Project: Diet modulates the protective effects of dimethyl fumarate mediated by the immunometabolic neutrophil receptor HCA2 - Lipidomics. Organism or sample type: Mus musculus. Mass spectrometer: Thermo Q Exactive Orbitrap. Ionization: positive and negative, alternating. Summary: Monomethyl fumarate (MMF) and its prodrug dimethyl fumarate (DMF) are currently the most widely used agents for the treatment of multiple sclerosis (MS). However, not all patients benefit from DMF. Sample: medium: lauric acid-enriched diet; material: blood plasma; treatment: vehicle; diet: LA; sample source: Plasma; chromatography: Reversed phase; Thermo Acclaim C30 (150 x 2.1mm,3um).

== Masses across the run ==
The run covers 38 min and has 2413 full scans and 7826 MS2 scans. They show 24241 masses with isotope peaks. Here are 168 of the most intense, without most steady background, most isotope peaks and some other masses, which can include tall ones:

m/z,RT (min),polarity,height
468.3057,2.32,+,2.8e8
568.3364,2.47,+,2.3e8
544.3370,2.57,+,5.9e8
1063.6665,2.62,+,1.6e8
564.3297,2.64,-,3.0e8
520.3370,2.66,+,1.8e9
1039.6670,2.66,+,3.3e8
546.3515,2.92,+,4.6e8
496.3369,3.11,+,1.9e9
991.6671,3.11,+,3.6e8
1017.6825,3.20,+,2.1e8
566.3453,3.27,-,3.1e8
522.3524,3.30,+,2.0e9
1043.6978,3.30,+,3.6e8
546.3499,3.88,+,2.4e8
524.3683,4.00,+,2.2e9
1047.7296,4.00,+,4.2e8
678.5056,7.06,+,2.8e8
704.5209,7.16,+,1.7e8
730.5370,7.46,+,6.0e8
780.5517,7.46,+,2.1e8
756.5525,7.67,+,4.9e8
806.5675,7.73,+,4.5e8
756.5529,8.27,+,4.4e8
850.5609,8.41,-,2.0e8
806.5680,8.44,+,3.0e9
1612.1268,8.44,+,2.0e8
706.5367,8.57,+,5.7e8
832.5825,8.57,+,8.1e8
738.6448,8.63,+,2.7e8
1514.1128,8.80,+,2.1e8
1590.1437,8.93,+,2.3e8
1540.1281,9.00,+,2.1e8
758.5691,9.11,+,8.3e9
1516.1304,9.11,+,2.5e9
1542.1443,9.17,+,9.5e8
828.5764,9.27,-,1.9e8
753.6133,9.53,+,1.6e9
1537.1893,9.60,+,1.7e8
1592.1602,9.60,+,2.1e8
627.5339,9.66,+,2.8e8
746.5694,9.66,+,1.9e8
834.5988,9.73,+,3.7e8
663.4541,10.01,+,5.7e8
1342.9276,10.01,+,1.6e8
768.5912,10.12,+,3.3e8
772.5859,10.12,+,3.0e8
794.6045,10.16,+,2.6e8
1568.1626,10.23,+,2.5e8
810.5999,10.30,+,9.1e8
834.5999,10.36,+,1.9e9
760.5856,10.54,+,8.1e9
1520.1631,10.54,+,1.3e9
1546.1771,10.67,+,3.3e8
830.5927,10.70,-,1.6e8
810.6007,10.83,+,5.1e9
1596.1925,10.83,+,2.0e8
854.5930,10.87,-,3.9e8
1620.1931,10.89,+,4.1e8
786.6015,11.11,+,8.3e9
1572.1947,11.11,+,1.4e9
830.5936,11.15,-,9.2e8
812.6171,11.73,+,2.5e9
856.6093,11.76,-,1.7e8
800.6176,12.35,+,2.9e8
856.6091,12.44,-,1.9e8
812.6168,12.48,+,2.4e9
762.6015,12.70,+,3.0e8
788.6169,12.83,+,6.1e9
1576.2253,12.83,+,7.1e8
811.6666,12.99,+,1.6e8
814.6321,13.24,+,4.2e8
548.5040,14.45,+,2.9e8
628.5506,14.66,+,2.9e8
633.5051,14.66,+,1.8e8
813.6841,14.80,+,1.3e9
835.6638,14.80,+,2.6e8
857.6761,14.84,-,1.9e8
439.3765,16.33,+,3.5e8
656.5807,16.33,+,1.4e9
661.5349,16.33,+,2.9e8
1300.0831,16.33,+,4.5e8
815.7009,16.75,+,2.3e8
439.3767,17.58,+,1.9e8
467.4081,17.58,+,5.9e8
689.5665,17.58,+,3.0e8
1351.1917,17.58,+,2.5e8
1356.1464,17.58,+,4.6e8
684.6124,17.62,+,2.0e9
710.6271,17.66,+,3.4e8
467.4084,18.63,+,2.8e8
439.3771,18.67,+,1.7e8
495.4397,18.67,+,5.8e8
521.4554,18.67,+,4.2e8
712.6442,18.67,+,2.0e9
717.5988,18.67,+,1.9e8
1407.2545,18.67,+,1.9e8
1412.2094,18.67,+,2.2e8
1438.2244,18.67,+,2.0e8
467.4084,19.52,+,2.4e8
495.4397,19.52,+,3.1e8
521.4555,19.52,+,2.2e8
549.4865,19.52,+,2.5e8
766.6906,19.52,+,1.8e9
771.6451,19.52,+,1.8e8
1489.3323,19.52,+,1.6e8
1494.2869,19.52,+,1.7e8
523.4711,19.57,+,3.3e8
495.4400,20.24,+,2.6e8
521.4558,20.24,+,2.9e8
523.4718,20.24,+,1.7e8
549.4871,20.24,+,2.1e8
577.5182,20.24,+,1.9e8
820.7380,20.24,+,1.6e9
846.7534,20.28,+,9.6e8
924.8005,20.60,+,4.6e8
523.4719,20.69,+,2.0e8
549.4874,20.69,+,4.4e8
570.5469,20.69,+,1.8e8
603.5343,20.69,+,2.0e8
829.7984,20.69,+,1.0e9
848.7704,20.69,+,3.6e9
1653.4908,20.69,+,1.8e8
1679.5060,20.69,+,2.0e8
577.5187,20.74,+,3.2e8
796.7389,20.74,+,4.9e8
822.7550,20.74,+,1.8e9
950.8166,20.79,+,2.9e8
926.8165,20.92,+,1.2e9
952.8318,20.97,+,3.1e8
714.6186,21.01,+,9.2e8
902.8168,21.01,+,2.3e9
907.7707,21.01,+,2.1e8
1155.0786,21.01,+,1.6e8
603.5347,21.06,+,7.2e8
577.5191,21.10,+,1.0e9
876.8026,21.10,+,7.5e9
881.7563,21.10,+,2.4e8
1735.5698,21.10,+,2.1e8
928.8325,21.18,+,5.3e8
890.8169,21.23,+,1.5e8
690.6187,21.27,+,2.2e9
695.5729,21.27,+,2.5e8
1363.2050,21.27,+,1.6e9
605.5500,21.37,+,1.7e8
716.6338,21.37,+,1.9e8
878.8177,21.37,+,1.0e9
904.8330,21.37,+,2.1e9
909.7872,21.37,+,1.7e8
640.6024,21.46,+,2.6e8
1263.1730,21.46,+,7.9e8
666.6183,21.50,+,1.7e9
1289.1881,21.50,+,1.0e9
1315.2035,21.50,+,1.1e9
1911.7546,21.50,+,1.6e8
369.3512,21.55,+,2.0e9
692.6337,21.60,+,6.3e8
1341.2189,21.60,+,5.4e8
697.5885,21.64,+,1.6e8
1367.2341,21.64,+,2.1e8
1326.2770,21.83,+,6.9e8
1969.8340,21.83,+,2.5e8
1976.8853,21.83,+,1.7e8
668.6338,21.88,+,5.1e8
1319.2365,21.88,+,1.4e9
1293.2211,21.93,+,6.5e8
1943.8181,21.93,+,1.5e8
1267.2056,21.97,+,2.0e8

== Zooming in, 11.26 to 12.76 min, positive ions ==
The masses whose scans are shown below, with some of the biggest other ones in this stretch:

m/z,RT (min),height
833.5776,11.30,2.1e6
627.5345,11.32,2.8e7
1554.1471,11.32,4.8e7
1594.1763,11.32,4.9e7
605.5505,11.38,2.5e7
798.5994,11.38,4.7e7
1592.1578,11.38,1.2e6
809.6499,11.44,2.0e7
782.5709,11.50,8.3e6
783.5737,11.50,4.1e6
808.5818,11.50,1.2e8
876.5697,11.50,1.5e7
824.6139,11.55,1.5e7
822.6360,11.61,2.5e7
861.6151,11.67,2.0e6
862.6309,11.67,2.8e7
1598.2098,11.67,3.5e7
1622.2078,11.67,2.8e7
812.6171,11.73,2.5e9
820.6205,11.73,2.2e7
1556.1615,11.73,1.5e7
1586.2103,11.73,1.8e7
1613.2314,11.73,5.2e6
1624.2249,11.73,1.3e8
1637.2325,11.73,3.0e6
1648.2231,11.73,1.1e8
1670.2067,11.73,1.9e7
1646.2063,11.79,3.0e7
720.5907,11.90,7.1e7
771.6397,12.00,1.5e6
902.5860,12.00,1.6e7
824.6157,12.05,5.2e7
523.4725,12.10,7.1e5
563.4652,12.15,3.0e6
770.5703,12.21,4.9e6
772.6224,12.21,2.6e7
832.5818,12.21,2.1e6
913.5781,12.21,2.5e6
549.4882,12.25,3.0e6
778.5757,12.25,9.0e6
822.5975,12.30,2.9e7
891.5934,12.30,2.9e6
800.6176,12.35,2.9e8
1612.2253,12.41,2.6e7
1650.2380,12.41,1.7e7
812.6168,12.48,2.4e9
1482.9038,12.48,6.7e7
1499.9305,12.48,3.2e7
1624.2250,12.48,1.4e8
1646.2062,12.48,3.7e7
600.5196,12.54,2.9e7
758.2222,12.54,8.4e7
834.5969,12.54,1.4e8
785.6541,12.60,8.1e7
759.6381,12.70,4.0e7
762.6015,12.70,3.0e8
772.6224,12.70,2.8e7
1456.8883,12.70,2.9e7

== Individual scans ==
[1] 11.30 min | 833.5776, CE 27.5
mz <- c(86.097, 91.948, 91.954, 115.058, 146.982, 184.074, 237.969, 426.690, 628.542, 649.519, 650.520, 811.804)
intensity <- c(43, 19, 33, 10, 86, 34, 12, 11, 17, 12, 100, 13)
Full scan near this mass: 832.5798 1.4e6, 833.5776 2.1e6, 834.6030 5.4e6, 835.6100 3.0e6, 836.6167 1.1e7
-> Tentatively the lipid PC 38:4 (C46H84NO8P, [M+Na]+). The selected precursor is its M+1 isotope peak. Confidence 0.66.

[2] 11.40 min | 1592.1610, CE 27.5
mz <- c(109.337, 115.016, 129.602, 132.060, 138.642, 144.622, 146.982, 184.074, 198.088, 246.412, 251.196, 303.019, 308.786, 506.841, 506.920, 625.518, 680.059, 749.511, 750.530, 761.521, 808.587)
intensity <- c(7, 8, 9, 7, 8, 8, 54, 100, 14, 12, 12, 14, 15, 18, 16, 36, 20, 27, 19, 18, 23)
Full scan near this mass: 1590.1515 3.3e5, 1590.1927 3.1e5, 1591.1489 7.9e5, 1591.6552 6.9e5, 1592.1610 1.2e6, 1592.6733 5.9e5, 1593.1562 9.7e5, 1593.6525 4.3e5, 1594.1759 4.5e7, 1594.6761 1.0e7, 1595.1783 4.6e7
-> The ion is C90H165N2O16P2+. This ion alone may not settle the call.

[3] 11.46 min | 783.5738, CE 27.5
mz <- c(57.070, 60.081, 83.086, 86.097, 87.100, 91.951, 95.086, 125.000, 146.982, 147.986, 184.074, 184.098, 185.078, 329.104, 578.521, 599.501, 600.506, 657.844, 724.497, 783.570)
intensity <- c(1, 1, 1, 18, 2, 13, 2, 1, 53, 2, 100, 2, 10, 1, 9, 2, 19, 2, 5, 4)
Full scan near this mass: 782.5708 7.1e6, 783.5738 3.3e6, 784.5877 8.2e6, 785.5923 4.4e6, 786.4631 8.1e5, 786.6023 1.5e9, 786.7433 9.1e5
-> Best ion formula, uncertain: C42H82NNaO8P+. The selected precursor is its M+1 isotope peak. Confidence 0.67.

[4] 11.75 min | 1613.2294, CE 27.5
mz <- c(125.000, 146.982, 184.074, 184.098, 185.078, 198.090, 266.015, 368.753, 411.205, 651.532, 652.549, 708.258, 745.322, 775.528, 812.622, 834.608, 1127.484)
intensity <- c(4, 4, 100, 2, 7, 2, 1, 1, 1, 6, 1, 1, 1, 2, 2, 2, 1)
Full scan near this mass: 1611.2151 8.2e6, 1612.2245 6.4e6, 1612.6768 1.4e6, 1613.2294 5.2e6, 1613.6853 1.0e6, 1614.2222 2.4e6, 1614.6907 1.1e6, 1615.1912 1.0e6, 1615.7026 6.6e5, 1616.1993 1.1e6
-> Best ion formula, uncertain: C90H172N3O16P2+.
Annotated peaks:
  m/z 184.074 C5H15NO4P+

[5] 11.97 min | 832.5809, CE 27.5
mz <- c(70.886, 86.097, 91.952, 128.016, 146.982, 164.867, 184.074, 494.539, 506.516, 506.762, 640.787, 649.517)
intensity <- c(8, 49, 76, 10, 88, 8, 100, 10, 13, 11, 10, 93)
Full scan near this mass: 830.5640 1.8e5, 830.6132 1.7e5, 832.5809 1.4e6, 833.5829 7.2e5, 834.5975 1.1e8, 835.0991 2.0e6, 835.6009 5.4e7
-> The ion is C46H84NNaO8P+. Confidence 0.95. Class: Glycerophospholipids. A better scan would help confirm this.
Annotated peaks:
  m/z 86.097 C5H12N+
  m/z 146.982 C2H5NaO4P+

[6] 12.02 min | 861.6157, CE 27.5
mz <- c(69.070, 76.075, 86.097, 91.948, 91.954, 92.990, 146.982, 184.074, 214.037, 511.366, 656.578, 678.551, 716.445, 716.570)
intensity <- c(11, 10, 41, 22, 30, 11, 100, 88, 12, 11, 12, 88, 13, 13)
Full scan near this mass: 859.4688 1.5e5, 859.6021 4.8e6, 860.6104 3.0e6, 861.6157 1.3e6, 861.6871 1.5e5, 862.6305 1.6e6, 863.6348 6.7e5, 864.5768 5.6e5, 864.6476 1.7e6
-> Small ions: 86.097 C5H12N+, 76.075 C3H10NO+, 69.070 C5H9+. No formula scored well. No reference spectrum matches.

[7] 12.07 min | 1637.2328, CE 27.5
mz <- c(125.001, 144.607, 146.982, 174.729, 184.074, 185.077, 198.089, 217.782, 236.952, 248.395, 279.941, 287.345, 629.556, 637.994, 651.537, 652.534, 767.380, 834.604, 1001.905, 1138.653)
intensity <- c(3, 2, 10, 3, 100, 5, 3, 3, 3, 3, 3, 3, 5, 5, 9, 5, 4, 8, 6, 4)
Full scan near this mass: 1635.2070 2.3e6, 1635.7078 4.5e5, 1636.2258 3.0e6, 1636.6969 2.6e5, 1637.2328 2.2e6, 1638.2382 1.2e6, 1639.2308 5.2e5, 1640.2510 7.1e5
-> Lipid PC 38:4 (C46H84NO8P, [2M+NH4]+); chains and positions are not fixed. This ion alone may not settle the call. Confidence 0.90.
Annotated peaks:
  m/z 184.074 C5H15NO4P+

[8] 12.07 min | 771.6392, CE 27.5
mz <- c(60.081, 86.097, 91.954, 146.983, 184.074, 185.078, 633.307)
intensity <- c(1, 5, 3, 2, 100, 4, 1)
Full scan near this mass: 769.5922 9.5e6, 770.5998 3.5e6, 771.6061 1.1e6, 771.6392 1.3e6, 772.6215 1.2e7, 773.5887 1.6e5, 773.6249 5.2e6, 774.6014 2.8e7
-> Lipid: SM 39:2;O2 (C44H87N2O6P, [M+H]+). Sum composition; the individual chains are not resolved.
Annotated peaks:
  m/z 86.097 C5H12N+
  m/z 184.074 C5H15NO4P+

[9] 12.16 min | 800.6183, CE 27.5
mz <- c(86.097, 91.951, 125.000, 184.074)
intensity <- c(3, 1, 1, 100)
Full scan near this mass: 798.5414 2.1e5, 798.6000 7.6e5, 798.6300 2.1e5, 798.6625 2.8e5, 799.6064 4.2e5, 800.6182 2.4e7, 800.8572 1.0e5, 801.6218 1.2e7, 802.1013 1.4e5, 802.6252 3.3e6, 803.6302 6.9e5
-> Ion C45H87NO8P+, likely [M+H]+ of C45H86NO8P; structure open. Confidence 0.98.
Annotated peaks:
  m/z 184.074 C5H15NO4P+

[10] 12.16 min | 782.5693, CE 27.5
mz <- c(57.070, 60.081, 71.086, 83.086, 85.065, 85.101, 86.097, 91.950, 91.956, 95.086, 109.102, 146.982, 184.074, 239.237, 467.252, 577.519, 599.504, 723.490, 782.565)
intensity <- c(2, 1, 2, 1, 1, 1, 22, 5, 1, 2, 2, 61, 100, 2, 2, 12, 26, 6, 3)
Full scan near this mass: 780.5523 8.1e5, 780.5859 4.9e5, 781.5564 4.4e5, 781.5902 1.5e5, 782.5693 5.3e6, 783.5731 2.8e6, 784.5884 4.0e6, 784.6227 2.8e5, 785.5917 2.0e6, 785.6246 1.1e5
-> The ion is C42H82NNaO8P+. Confidence 0.95. Class: Glycerophospholipids.
Annotated peaks:
  m/z 86.097 C5H12N+
  m/z 146.982 C2H5NaO4P+
  m/z 723.490 C39H73NaO8P+
  m/z 782.565 C42H82NNaO8P+ (precursor)

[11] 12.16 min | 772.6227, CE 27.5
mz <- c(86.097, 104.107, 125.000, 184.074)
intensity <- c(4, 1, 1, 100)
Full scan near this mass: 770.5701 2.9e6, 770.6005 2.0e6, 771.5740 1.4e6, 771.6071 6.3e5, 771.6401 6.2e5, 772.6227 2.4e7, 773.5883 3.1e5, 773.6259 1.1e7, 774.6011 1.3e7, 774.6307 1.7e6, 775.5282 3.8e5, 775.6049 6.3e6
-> Lipid PC O-36:2 (C44H86NO7P, [M+H]+); chains and positions are not fixed. Confidence 0.97.
Annotated peaks:
  m/z 184.074 C5H15NO4P+

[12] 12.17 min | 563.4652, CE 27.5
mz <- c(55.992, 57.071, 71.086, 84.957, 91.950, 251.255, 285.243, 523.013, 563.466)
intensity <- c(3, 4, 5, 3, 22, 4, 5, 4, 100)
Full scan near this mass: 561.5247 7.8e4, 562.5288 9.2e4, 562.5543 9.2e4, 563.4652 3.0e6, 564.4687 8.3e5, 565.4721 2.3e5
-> Small ions: 71.086 C5H11+, 57.071 C4H9+. No formula scored well. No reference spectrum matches.

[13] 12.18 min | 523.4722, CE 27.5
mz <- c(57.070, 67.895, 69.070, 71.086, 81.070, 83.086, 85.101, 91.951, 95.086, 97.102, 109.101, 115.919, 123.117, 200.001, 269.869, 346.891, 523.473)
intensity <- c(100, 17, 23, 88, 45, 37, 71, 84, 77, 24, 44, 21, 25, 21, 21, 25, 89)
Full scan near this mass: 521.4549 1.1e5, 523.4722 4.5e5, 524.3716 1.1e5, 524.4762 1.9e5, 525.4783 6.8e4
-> Best ion formula, uncertain: C33H63O4+.
Annotated peaks:
  m/z 57.070 C4H9+
  m/z 69.070 C5H9+
  m/z 71.086 C5H11+
  m/z 81.070 C6H9+
  m/z 83.086 C6H11+
  m/z 85.101 C6H13+
  m/z 95.086 C7H11+
  m/z 97.102 C7H13+
  m/z 109.101 C8H13+
  m/z 123.117 C9H15+
  m/z 523.473 C33H63O4+ (precursor)

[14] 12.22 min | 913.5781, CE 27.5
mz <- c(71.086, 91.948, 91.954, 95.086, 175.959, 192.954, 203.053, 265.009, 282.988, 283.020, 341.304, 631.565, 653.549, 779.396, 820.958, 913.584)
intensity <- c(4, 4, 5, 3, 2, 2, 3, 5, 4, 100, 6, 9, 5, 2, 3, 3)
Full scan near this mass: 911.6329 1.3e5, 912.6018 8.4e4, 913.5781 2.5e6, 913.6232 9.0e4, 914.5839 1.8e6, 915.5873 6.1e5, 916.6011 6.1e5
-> Tentatively the lipid PI 38:2 (C47H87O13P, [M+Na]+). This ion alone may not settle the call. Confidence 0.66.
Annotated peaks:
  m/z 71.086 C5H11+
  m/z 341.304 C21H41O3+
  m/z 913.584 C47H87NaO13P+ (precursor)

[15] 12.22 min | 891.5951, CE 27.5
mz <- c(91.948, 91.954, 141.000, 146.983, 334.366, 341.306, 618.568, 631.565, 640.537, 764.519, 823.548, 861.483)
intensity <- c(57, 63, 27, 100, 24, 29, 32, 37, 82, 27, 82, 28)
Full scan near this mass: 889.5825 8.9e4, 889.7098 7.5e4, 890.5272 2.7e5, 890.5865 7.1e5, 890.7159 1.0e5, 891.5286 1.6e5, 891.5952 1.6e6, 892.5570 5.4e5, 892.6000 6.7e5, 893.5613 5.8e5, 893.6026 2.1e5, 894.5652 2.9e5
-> Best ion formula, uncertain: C47H88O13P+.

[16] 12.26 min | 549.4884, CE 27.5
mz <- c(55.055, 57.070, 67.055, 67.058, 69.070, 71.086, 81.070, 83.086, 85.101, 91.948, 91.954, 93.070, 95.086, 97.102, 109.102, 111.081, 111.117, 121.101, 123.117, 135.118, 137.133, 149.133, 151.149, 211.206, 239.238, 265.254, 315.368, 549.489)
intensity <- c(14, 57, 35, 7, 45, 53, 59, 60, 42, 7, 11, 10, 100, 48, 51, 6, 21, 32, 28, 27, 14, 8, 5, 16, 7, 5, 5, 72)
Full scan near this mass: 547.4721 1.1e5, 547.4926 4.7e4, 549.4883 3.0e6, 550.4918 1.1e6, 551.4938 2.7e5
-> The ion is C35H65O4+. Confidence 1.00. Class: Glycerolipids.
Annotated peaks:
  m/z 55.055 C4H7+
  m/z 57.070 C4H9+
  m/z 67.055 C5H7+
  m/z 69.070 C5H9+
  m/z 71.086 C5H11+
  m/z 81.070 C6H9+
  m/z 83.086 C6H11+
  m/z 85.101 C6H13+
  m/z 93.070 C7H9+
  m/z 95.086 C7H11+
  m/z 97.102 C7H13+
  m/z 109.102 C8H13+
  m/z 111.081 C7H11O+
  m/z 111.117 C8H15+
  m/z 121.101 C9H13+
  m/z 123.117 C9H15+
  m/z 135.118 C10H15+
  m/z 137.133 C10H17+
  m/z 149.133 C11H17+
  m/z 151.149 C11H19+
  m/z 211.206 C14H27O+
  m/z 239.238 C16H31O+
  m/z 265.254 C18H33O+
  m/z 549.489 C35H65O4+ (precursor)

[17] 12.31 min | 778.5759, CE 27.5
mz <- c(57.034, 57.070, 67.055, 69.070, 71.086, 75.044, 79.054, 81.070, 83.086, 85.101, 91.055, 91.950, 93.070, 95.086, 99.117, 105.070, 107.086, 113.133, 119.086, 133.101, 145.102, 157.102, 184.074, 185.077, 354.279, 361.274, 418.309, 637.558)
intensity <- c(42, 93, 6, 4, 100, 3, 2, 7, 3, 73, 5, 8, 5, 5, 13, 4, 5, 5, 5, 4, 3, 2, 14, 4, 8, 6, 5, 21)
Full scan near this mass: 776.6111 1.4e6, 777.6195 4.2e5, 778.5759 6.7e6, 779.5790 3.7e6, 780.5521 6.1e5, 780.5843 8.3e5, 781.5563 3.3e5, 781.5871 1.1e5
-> The ion is C45H81NO7P+. Confidence 0.91. Class: Glycerophospholipids.
Annotated peaks:
  m/z 57.034 C3H5O+
  m/z 57.070 C4H9+
  m/z 67.055 C5H7+
  m/z 69.070 C5H9+
  m/z 71.086 C5H11+
  m/z 81.070 C6H9+
  m/z 85.101 C6H13+
  m/z 91.055 C7H7+
  m/z 93.070 C7H9+
  m/z 95.086 C7H11+
  m/z 99.117 C7H15+
  m/z 105.070 C8H9+
  m/z 107.086 C8H11+
  m/z 113.133 C8H17+
  m/z 119.086 C9H11+
  m/z 133.101 C10H13+
  m/z 184.074 C5H15NO4P+
  m/z 361.274 C23H37O3+
  m/z 637.558 C43H73O3+

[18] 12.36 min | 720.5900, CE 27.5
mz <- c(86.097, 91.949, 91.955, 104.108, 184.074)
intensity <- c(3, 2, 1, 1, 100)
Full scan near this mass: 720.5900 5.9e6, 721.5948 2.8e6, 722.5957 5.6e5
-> [M+H]+ of PC O-32:0, C40H82NO7P (rule-based lipid annotation). Sum composition; the individual chains are not resolved.
Annotated peaks:
  m/z 184.074 C5H15NO4P+

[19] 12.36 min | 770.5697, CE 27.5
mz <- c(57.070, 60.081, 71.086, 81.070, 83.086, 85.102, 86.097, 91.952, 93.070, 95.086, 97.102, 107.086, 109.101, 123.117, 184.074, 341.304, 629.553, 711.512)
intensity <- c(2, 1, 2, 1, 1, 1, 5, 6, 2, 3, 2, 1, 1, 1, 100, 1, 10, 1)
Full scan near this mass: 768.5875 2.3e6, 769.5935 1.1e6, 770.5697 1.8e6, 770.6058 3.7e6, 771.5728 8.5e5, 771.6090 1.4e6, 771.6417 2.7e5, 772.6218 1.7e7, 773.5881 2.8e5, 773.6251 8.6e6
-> Best ion formula, uncertain: C43H81NO8P+. Confidence 0.81. The spectrum may be mixed.
Annotated peaks:
  m/z 86.097 C5H12N+
  m/z 184.074 C5H15NO4P+
  m/z 629.553 C41H73O4+

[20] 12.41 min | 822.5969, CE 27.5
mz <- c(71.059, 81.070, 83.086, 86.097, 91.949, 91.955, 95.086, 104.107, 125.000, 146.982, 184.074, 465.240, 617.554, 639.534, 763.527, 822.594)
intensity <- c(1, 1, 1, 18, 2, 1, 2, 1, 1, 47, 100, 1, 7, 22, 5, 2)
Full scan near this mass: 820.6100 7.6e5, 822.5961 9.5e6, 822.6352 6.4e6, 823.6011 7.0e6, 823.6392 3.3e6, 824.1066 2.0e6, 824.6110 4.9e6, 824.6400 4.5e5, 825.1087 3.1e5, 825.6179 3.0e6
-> This mass peaks at the same time as that of scan 9, and together they fit one molecule, C45H86NO8P, as [M+H]+ there and [M+Na]+ here. The ion is then C45H86NNaO8P+.
Annotated peaks:
  m/z 86.097 C5H12N+
  m/z 146.982 C2H5NaO4P+
  m/z 763.527 C42H77NaO8P+
  m/z 822.594 C45H86NNaO8P+ (precursor)

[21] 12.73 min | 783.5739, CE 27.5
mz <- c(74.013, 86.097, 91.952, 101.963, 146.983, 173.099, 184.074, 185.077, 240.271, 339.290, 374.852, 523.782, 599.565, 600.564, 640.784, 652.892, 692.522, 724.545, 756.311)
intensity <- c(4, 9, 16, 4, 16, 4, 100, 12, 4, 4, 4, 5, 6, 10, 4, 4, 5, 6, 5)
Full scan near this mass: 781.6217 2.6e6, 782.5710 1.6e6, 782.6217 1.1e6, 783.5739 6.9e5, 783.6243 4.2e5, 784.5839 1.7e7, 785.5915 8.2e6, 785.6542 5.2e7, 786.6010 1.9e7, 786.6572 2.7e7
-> Best ion formula, uncertain: C42H82NNaO8P+. The selected precursor is its M+1 isotope peak. Confidence 0.69.

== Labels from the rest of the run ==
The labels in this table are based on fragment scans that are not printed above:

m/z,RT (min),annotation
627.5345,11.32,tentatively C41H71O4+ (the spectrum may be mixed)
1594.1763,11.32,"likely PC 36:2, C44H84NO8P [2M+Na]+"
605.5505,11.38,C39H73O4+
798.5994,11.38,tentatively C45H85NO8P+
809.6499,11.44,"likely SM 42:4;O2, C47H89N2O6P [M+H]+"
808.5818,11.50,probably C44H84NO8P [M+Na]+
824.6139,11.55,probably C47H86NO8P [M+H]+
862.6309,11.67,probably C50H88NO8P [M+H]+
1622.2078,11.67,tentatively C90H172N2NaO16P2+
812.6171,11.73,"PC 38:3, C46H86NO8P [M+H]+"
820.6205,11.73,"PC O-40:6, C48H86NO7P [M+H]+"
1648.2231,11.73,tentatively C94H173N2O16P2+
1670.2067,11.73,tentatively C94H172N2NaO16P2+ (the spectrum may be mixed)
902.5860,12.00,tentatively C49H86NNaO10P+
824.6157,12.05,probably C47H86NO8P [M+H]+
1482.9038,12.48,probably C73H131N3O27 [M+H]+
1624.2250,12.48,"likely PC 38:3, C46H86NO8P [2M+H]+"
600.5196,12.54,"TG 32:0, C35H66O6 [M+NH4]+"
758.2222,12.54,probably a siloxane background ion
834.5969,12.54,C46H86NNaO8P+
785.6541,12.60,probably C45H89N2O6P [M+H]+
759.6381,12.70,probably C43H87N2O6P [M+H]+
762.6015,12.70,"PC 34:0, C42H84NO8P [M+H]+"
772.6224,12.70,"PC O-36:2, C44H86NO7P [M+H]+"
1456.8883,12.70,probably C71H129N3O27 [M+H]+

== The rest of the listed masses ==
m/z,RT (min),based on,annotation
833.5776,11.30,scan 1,perhaps an isotope peak of C46H84NNaO8P+
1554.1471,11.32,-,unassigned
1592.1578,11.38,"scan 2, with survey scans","probably an isotope peak of 1591.1566, and not the ion that its scan alone suggests"
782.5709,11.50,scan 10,C42H82NNaO8P+
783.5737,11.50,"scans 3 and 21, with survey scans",probably an isotope peak of 782.5709
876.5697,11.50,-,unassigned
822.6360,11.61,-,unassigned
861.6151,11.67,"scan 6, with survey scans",probably an isotope peak of 858.5973
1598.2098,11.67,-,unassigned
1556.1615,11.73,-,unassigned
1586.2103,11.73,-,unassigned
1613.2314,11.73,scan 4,tentatively C90H172N3O16P2+
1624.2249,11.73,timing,probably [2M+H]+ of the molecule that gives 812.6171 (PC 38:3)
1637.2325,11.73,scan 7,"likely PC 38:4, C46H84NO8P [2M+NH4]+"
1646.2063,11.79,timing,probably [2M+Na]+ of the molecule that gives 812.6171 (PC 38:3)
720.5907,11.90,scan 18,"PC O-32:0, C40H82NO7P [M+H]+"
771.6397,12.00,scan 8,"SM 39:2;O2, C44H87N2O6P [M+H]+"
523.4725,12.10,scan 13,tentatively C33H63O4+
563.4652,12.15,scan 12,unassigned
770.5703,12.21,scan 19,tentatively C43H81NO8P+ (the spectrum may be mixed)
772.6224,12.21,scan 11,"PC O-36:2, C44H86NO7P [M+H]+"
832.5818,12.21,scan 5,probably C46H84NNaO8P+
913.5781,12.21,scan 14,"tentatively PI 38:2, C47H87O13P [M+Na]+"
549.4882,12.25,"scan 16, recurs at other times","C35H65O4+ (perhaps background, or a peak's tail)"
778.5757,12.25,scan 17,C45H81NO7P+
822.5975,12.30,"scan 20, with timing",probably [M+Na]+ of the molecule that gives 800.6176 (C45H86NO8P)
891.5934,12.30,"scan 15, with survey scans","probably an isotope peak of 890.5867, and not the ion that its scan alone suggests"
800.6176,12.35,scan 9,probably C45H86NO8P [M+H]+
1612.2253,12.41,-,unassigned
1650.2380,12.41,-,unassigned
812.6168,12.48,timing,probably [M+H]+ of the molecule that gives 1624.2250 (likely PC 38:3)
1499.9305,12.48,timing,probably [M+NH4]+ of the molecule that gives 1482.9038 (C73H131N3O27)
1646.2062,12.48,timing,probably [2M+Na]+ of the molecule that gives 1624.2250 (likely PC 38:3)

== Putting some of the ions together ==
- At 11.73 min, 3 masses probably come from one molecule, PC 38:3 (C46H86NO8P): 812.6171 [M+H]+, 1624.2249 [2M+H]+ and 1646.2063 [2M+Na]+.
- At 12.35 min, 2 masses probably come from one molecule, C45H86NO8P: 800.6176 [M+H]+ and 822.5975 [M+Na]+.
- At 12.48 min, 3 masses probably come from one molecule, likely PC 38:3 (C46H86NO8P): 1624.2250 [2M+H]+, 812.6168 [M+H]+ and 1646.2062 [2M+Na]+.
- At 12.48 min, 2 masses probably come from one molecule, C73H131N3O27: 1482.9038 [M+H]+ and 1499.9305 [M+NH4]+.